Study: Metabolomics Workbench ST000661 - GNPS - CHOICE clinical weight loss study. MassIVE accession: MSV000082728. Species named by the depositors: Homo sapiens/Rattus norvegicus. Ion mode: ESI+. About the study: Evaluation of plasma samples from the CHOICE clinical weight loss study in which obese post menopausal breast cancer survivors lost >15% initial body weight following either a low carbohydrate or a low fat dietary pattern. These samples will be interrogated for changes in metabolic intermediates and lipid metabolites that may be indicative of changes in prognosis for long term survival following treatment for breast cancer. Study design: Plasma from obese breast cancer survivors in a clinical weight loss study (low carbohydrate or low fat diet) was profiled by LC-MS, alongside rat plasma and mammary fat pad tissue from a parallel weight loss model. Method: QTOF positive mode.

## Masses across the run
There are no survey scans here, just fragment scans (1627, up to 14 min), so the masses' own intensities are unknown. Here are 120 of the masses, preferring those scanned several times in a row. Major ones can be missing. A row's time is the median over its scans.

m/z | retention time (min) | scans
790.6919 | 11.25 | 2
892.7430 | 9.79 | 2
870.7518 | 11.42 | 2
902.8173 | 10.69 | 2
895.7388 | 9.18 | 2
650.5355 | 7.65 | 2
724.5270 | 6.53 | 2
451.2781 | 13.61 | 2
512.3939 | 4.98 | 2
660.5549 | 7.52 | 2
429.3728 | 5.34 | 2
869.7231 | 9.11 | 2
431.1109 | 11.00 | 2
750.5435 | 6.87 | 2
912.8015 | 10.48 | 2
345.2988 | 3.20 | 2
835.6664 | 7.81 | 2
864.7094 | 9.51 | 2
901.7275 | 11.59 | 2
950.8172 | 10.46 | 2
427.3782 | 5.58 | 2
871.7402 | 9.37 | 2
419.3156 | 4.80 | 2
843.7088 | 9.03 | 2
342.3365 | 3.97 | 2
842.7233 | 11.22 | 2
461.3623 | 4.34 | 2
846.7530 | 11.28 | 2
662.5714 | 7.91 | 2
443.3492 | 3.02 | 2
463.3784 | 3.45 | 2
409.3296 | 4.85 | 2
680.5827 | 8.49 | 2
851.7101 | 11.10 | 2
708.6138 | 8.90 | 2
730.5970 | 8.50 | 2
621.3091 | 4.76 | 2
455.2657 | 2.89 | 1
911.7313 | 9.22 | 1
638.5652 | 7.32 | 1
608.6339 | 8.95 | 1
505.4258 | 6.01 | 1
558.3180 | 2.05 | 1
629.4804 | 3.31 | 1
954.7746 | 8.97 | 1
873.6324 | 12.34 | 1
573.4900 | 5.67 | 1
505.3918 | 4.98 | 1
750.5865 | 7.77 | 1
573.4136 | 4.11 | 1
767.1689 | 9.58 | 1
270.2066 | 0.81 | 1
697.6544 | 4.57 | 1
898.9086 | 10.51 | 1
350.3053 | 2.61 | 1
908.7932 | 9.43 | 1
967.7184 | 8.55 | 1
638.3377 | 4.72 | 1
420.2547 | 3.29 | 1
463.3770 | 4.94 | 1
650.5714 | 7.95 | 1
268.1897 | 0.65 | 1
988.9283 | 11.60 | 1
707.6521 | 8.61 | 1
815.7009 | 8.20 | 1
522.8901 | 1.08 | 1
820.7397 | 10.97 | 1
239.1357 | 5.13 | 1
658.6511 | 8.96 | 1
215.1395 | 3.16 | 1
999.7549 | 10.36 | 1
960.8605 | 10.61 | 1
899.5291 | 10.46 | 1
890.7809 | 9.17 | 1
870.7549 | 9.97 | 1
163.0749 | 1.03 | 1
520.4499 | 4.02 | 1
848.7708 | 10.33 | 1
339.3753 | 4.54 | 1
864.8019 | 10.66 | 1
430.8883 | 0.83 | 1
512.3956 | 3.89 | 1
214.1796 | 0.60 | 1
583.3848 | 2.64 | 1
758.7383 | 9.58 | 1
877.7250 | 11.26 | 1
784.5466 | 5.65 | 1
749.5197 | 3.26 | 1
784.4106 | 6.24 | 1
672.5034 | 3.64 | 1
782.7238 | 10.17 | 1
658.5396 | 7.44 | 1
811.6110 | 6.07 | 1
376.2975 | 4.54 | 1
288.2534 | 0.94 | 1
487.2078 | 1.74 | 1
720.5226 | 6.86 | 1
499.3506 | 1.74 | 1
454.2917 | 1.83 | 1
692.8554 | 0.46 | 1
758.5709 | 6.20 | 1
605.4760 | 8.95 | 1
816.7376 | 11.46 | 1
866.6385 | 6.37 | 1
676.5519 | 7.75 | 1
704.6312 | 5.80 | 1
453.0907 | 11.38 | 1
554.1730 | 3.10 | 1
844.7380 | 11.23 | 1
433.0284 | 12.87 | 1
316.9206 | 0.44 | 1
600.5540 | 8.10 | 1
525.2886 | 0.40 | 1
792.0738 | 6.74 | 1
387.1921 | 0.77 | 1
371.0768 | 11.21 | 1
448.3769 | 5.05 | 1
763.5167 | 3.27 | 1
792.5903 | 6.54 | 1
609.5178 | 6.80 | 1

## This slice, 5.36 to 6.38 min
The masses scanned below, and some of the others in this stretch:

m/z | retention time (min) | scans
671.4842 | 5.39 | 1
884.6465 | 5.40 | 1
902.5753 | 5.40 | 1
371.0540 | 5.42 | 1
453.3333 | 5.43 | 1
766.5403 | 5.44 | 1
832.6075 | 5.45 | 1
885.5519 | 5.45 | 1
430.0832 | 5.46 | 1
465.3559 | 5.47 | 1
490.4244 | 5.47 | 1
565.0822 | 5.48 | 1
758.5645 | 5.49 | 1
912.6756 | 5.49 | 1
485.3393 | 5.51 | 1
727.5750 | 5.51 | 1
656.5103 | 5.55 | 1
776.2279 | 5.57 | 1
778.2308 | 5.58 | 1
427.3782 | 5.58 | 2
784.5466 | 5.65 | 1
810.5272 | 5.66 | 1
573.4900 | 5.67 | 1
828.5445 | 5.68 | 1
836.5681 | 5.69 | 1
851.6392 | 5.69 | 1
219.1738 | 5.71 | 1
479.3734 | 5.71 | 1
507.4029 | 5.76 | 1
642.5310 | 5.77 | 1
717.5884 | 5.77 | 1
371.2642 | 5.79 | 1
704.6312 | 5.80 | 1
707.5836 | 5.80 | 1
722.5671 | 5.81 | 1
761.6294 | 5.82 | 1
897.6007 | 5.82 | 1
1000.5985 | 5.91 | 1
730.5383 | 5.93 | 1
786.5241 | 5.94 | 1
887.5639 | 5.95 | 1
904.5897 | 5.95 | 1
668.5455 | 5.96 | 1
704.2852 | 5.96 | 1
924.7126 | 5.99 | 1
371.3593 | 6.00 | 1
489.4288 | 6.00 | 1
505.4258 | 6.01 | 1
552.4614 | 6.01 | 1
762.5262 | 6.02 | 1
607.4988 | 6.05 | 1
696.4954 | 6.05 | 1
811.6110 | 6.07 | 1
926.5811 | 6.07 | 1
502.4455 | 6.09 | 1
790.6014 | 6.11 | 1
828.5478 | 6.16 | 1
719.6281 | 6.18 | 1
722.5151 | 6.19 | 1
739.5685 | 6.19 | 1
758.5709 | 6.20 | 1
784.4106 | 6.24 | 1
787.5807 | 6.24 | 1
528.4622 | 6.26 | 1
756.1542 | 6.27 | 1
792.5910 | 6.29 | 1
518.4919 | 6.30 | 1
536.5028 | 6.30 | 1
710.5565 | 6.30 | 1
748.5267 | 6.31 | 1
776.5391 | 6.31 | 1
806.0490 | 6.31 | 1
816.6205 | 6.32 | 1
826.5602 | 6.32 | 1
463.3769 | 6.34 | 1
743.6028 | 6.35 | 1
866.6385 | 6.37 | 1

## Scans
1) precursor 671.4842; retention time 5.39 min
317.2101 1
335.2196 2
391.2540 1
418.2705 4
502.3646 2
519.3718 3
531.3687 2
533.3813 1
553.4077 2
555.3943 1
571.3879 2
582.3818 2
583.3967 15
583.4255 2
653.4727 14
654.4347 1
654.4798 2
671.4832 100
Neutral losses: H2O to 653.4727.

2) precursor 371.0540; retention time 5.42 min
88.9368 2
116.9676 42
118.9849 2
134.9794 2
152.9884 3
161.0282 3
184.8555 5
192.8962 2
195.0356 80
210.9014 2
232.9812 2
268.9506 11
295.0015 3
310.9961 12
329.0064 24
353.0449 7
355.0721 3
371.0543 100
Reads as metal adduct ion.

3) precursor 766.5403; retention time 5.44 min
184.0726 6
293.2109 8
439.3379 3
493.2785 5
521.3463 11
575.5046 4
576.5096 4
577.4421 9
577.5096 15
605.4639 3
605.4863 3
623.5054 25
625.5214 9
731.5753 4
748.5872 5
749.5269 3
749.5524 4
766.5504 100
Tentative composition C43H77NO8P+. Likely class: Glycerophospholipids.
Peaks:
184.0726: C5H15NO4P+
293.2109: C18H29O3+
575.5046: C37H67O4+ (C6H10NO4P lost)
576.5096: C33H71NO4P+ (C10H6O4 lost)
577.4421: C35H62O4P+ (C8H15NO4 lost)
625.5214: C41H69O4+ (C2H8NO4P lost)

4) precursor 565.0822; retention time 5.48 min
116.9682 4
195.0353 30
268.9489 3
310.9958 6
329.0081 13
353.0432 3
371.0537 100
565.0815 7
Tentative formulas, best first: C16H27N2O16P2+, score 0.11.

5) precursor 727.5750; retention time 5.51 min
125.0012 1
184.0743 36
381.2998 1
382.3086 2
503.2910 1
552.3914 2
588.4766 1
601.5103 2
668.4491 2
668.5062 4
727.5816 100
Tentative formulas, best first: C41H80N2O6P+, score 0.40.

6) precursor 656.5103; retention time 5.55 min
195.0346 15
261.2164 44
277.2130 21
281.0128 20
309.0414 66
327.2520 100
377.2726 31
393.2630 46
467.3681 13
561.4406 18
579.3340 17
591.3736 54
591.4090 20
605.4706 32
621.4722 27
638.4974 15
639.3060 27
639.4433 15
Neutral losses: H2O + NH3 to 621.4722.

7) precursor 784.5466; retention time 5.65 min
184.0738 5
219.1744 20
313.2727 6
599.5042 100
Tentative composition C43H79NO9P+.
Peaks:
184.0738: C5H15NO4P+
219.1744: C15H23O+
313.2727: C19H37O3+
599.5042: C39H67O4+ (C4H12NO5P lost)

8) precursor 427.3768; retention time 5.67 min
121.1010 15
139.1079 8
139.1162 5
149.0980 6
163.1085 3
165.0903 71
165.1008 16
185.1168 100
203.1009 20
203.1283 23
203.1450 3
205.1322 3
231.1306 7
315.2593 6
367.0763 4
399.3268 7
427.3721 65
Tentative formulas, best first: C26H51O4+, score 0.63. If right, neutral C26H50O4, [M+H]+. Assuming C26H51O4+: assigned ions: 203.1283 C10H19O4+, 185.1168 C10H17O3+, 165.0903 C10H13O2+, 121.1010 C9H13+.

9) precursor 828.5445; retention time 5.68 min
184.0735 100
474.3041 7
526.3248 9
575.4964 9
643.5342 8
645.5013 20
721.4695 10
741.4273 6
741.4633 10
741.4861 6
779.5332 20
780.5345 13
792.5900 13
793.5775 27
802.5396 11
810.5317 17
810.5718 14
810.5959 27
Tentative composition C46H78NNaO8P+. Likely class: Glycerophospholipids. What was isolated is the M+2 isotope of that ion.

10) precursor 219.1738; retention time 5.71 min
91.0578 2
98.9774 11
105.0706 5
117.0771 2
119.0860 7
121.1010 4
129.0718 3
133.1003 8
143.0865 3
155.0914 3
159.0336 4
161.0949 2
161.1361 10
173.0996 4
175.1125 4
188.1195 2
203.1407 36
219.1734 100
Small ions: 121.1010 C9H13+, 119.0860 C9H11+, 105.0706 C8H9+.

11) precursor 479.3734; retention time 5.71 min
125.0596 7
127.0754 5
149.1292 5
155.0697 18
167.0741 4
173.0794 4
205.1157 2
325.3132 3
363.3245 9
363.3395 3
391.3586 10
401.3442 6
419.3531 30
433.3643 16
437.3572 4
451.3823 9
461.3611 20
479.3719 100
Likely formula C29H50O5 ([M+H]+, ion C29H51O5+).
Peaks:
125.0596: C7H9O2+
127.0754: C7H11O2+
155.0697: C8H11O3+
363.3245: C24H43O2+ (C5H8O3 lost)
391.3586: C26H47O2+ (C3H4O3 lost)
401.3442: C27H45O2+ (C2H6O3 lost)
419.3531: C27H47O3+ (C2H4O2 lost)
461.3611: C29H49O4+ (H2O lost)
479.3719: precursor

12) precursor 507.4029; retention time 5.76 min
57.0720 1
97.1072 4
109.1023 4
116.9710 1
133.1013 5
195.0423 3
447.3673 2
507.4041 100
Tentative composition C31H55O5+.

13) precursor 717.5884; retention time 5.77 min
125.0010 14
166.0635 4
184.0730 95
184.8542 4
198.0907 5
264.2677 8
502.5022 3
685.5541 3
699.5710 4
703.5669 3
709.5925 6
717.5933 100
Level 3: SM 35:1;O2 | C40H81N2O6P | [M+H]+.
Peaks:
184.0730: C5H15NO4P+
198.0907: C13H12NO+
264.2677: C18H34N+
717.5933: precursor

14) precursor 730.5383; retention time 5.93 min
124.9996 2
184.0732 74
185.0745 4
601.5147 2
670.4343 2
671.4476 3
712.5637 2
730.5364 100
PC 32:2, C40H76NO8P, [M+H]+; phosphatidylcholine by its class-specific fragments. Sum composition; the individual chains are not resolved.
Peaks:
184.0732: C5H15NO4P+
730.5364: precursor

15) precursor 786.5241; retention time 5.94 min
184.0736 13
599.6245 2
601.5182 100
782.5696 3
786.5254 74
phosphatidylserine; PS 36:3; C42H76NO10P; [M+H]+.
Peaks:
601.5182: C39H69O4+ (C3H8NO6P lost)
786.5254: precursor

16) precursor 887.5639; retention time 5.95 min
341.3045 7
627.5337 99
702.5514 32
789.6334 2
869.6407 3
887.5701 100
Likely formula C47H83O13P ([M+H]+, ion C47H84O13P+). Likely class: Glycerophospholipids.
Peaks:
341.3045: C21H41O3+
627.5337: C41H71O4+
887.5701: precursor

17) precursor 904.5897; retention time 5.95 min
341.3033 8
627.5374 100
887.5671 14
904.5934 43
Elutes with scan 16, and together they fit one molecule, C47H83O13P, as [M+H]+ there and [M+NH4]+ here. Lipid: PI 38:4 (C47H83O13P, [M+NH4]+).
Peaks:
341.3033: C21H41O3+
627.5374: C41H71O4+
887.5671: C47H84O13P+ (NH3 lost)
904.5934: precursor

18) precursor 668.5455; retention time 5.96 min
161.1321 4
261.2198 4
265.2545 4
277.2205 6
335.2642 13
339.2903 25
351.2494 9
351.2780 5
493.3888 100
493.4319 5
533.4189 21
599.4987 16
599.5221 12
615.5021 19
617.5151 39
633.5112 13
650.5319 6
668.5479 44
Tentative composition C39H74NO7+.
Peaks:
339.2903: C21H39O3+
493.3888: C30H53O5+ (C9H21NO2 lost)
599.5221: C36H71O6+ (C3H3NO lost)
615.5021: C39H67O5+ (2 H2O + NH3 lost)
633.5112: C39H69O6+ (H2O + NH3 lost)
668.5479: precursor

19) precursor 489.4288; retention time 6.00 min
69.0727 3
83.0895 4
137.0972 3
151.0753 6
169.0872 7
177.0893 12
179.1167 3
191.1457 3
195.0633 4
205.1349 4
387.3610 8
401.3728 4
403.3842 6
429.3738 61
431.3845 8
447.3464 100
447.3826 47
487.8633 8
Neutral losses: C3H6 to 447.3826. Small ions: 169.0872 C9H13O3+.

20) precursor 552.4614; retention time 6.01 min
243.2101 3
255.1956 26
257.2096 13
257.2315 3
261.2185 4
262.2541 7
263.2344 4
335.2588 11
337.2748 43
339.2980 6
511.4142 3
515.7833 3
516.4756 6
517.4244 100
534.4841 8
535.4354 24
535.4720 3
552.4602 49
Fragments are those of a diacylglycerol. Mass fits DG 30:3, C33H58O5, as [M+NH4]+.
Peaks:
255.1956: C15H27O3+
262.2541: C18H32N+
335.2588: C21H35O3+
337.2748: C21H37O3+
517.4244: C33H57O4+ (H2O + NH3 lost)
535.4354: C33H59O5+ (NH3 lost)
552.4602: precursor

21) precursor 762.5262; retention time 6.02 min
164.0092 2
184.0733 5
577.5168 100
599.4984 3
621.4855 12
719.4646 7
phosphatidylserine; PS 34:1; C40H76NO10P; [M+H]+.
Peaks:
577.5168: C37H69O4+ (C3H8NO6P lost)
621.4855: C34H70O7P+ (C6H7NO3 lost)

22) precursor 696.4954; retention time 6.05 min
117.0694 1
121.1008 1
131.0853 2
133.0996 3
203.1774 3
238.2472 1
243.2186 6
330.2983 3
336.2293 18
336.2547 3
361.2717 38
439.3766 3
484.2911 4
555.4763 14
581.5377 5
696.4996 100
Composition C39H71NO7P+; not identified further.
Peaks:
336.2293: C16H35NO4P+
336.2547: C20H34NO3+
439.3766: C27H51O4+
555.4763: C37H63O3+ (C2H8NO4P lost)
696.4996: precursor

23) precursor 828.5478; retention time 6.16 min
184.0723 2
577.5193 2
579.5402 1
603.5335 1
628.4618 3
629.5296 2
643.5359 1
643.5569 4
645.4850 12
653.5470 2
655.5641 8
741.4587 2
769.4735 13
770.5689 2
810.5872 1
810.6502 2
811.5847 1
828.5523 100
Tentative composition C46H80NNaO8P+. Likely class: Glycerophospholipids. This scan alone may not settle the call.
Peaks:
579.5402: C40H69NO+•
828.5523: precursor

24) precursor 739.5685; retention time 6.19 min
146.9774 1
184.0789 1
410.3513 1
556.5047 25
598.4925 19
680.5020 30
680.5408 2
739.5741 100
Likely formula C40H81N2O6P ([M+Na]+, ion C40H81N2NaO6P+). Likely class: Sphingolipids.
Peaks:
598.4925: C33H70NNaO4P+ (C7H11NO2 lost)
680.5020: C37H72NNaO6P+ (C3H9N lost)
680.5408: C40H75NO5P+
739.5741: precursor

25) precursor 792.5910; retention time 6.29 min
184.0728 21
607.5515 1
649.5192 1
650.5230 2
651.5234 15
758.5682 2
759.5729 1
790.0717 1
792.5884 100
Level 3: PC O-38:6 | C46H82NO7P | [M+H]+.
Peaks:
184.0728: C5H15NO4P+
792.5884: precursor

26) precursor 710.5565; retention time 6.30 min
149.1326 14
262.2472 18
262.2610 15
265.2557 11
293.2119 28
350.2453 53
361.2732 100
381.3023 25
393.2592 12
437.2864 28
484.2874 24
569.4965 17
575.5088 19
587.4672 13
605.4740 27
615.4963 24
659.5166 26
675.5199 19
Neutral losses: H2O + NH3 to 675.5199. Small ions: 149.1326 C11H17+.

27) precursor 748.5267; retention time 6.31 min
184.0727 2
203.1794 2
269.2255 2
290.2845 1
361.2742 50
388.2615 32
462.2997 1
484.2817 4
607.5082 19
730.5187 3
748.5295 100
Tentatively the lipid PE O-38:7 (C43H74NO7P, [M+H]+).
Peaks:
361.2742: C23H37O3+
484.2817: C25H43NO6P+
607.5082: C41H67O3+ (C2H8NO4P lost)
730.5187: C43H73NO6P+ (H2O lost)
748.5295: precursor

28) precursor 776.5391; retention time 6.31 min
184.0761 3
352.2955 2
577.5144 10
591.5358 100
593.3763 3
Level 3: PS 35:1 | C41H78NO10P | [M+H]+.
Peaks:
591.5358: C38H71O4+ (C3H8NO6P lost)

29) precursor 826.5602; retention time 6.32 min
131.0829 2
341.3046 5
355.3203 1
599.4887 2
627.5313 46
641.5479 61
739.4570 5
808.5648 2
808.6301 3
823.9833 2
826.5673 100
phosphatidylserine; PS 39:4; C45H80NO10P; [M+H]+.
Peaks:
341.3046: C21H41O3+
641.5479: C42H73O4+ (C3H8NO6P lost)
739.4570: C40H68O10P+ (C5H13N lost)
826.5673: precursor

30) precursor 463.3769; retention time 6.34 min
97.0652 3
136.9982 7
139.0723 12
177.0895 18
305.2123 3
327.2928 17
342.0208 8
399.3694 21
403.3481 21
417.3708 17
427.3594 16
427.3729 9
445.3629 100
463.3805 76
Composition C29H51O4+; not identified further. This scan alone may not settle the call.

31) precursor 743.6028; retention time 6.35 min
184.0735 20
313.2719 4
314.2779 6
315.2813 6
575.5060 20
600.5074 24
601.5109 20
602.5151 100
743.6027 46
Likely the lipid SM 37:2;O2 (C42H83N2O6P, [M+H]+). This scan alone may not settle the call.
Peaks:
184.0735: C5H15NO4P+
743.6027: precursor

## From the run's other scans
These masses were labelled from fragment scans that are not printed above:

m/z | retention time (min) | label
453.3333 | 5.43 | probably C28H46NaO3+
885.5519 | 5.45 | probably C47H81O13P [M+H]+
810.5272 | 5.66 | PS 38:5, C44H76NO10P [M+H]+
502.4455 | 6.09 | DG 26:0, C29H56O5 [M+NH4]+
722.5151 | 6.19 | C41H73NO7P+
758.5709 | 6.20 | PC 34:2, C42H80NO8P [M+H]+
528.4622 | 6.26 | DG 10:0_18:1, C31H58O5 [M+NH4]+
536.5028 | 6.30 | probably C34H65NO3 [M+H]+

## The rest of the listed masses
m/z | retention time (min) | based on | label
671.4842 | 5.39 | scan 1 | no label
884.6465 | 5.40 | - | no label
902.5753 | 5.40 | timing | probably [M+NH4]+ of the molecule that gives 885.5519 (C47H81O13P)
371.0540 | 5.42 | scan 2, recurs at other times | probably a metal adduct ion (perhaps background, or a peak's tail)
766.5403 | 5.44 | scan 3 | tentatively C43H77NO8P+
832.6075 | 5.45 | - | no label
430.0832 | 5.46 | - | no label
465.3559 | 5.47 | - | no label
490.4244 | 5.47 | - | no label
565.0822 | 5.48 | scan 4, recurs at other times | no label (perhaps background, or a peak's tail)
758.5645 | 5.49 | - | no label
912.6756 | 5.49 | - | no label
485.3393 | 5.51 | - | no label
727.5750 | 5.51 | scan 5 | no label
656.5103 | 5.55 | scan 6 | no label
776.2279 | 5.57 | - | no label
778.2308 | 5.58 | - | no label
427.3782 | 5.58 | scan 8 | no label
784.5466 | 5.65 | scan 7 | tentatively C43H79NO9P+
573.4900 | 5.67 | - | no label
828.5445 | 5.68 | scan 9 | perhaps an isotope peak of C46H78NNaO8P+
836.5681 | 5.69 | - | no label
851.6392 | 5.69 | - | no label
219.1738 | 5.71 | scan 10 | no label
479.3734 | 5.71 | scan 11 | probably C29H50O5 [M+H]+
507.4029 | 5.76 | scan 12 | tentatively C31H55O5+
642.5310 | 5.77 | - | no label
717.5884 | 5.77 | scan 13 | SM 35:1;O2, C40H81N2O6P [M+H]+
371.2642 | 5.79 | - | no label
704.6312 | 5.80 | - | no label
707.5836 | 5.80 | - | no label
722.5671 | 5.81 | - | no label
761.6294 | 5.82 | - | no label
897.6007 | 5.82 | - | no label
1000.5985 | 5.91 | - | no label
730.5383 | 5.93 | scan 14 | PC 32:2, C40H76NO8P [M+H]+
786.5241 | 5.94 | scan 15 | PS 36:3, C42H76NO10P [M+H]+
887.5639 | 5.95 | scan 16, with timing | probably [M+H]+ of the molecule that gives 904.5897 (PI 38:4)
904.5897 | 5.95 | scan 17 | PI 38:4, C47H83O13P [M+NH4]+
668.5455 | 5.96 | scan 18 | tentatively C39H74NO7+
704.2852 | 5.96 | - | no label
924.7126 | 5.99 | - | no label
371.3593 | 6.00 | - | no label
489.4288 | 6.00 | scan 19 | no label
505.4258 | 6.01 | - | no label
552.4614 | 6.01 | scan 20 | DG 30:3, C33H58O5 [M+NH4]+
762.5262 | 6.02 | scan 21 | PS 34:1, C40H76NO10P [M+H]+
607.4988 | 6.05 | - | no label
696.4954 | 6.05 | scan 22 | C39H71NO7P+
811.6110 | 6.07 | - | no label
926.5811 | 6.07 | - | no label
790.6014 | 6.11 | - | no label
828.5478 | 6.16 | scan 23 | tentatively C46H80NNaO8P+
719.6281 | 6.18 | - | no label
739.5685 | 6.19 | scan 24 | probably C40H81N2O6P [M+Na]+
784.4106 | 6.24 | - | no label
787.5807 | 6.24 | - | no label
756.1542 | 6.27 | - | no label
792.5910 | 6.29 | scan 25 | PC O-38:6, C46H82NO7P [M+H]+
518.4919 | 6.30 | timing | probably [M+H-H2O]+ of the molecule that gives 536.5028 (C34H65NO3)
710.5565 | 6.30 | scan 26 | no label
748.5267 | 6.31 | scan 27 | tentatively PE O-38:7, C43H74NO7P [M+H]+
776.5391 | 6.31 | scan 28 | PS 35:1, C41H78NO10P [M+H]+
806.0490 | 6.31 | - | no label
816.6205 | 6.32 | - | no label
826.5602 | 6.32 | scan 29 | PS 39:4, C45H80NO10P [M+H]+
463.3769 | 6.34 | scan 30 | probably C29H51O4+
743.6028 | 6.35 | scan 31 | likely SM 37:2;O2, C42H83N2O6P [M+H]+
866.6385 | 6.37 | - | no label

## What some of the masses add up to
- At 5.45 min, 2 masses probably come from one molecule, C47H81O13P: 885.5519 [M+H]+ and 902.5753 [M+NH4]+.
- At 5.95 min, 2 masses probably come from one molecule, PI 38:4 (C47H83O13P): 904.5897 [M+NH4]+ and 887.5639 [M+H]+.
- At 6.30 min, 2 masses probably come from one molecule, C34H65NO3: 536.5028 [M+H]+ and 518.4919 [M+H-H2O]+.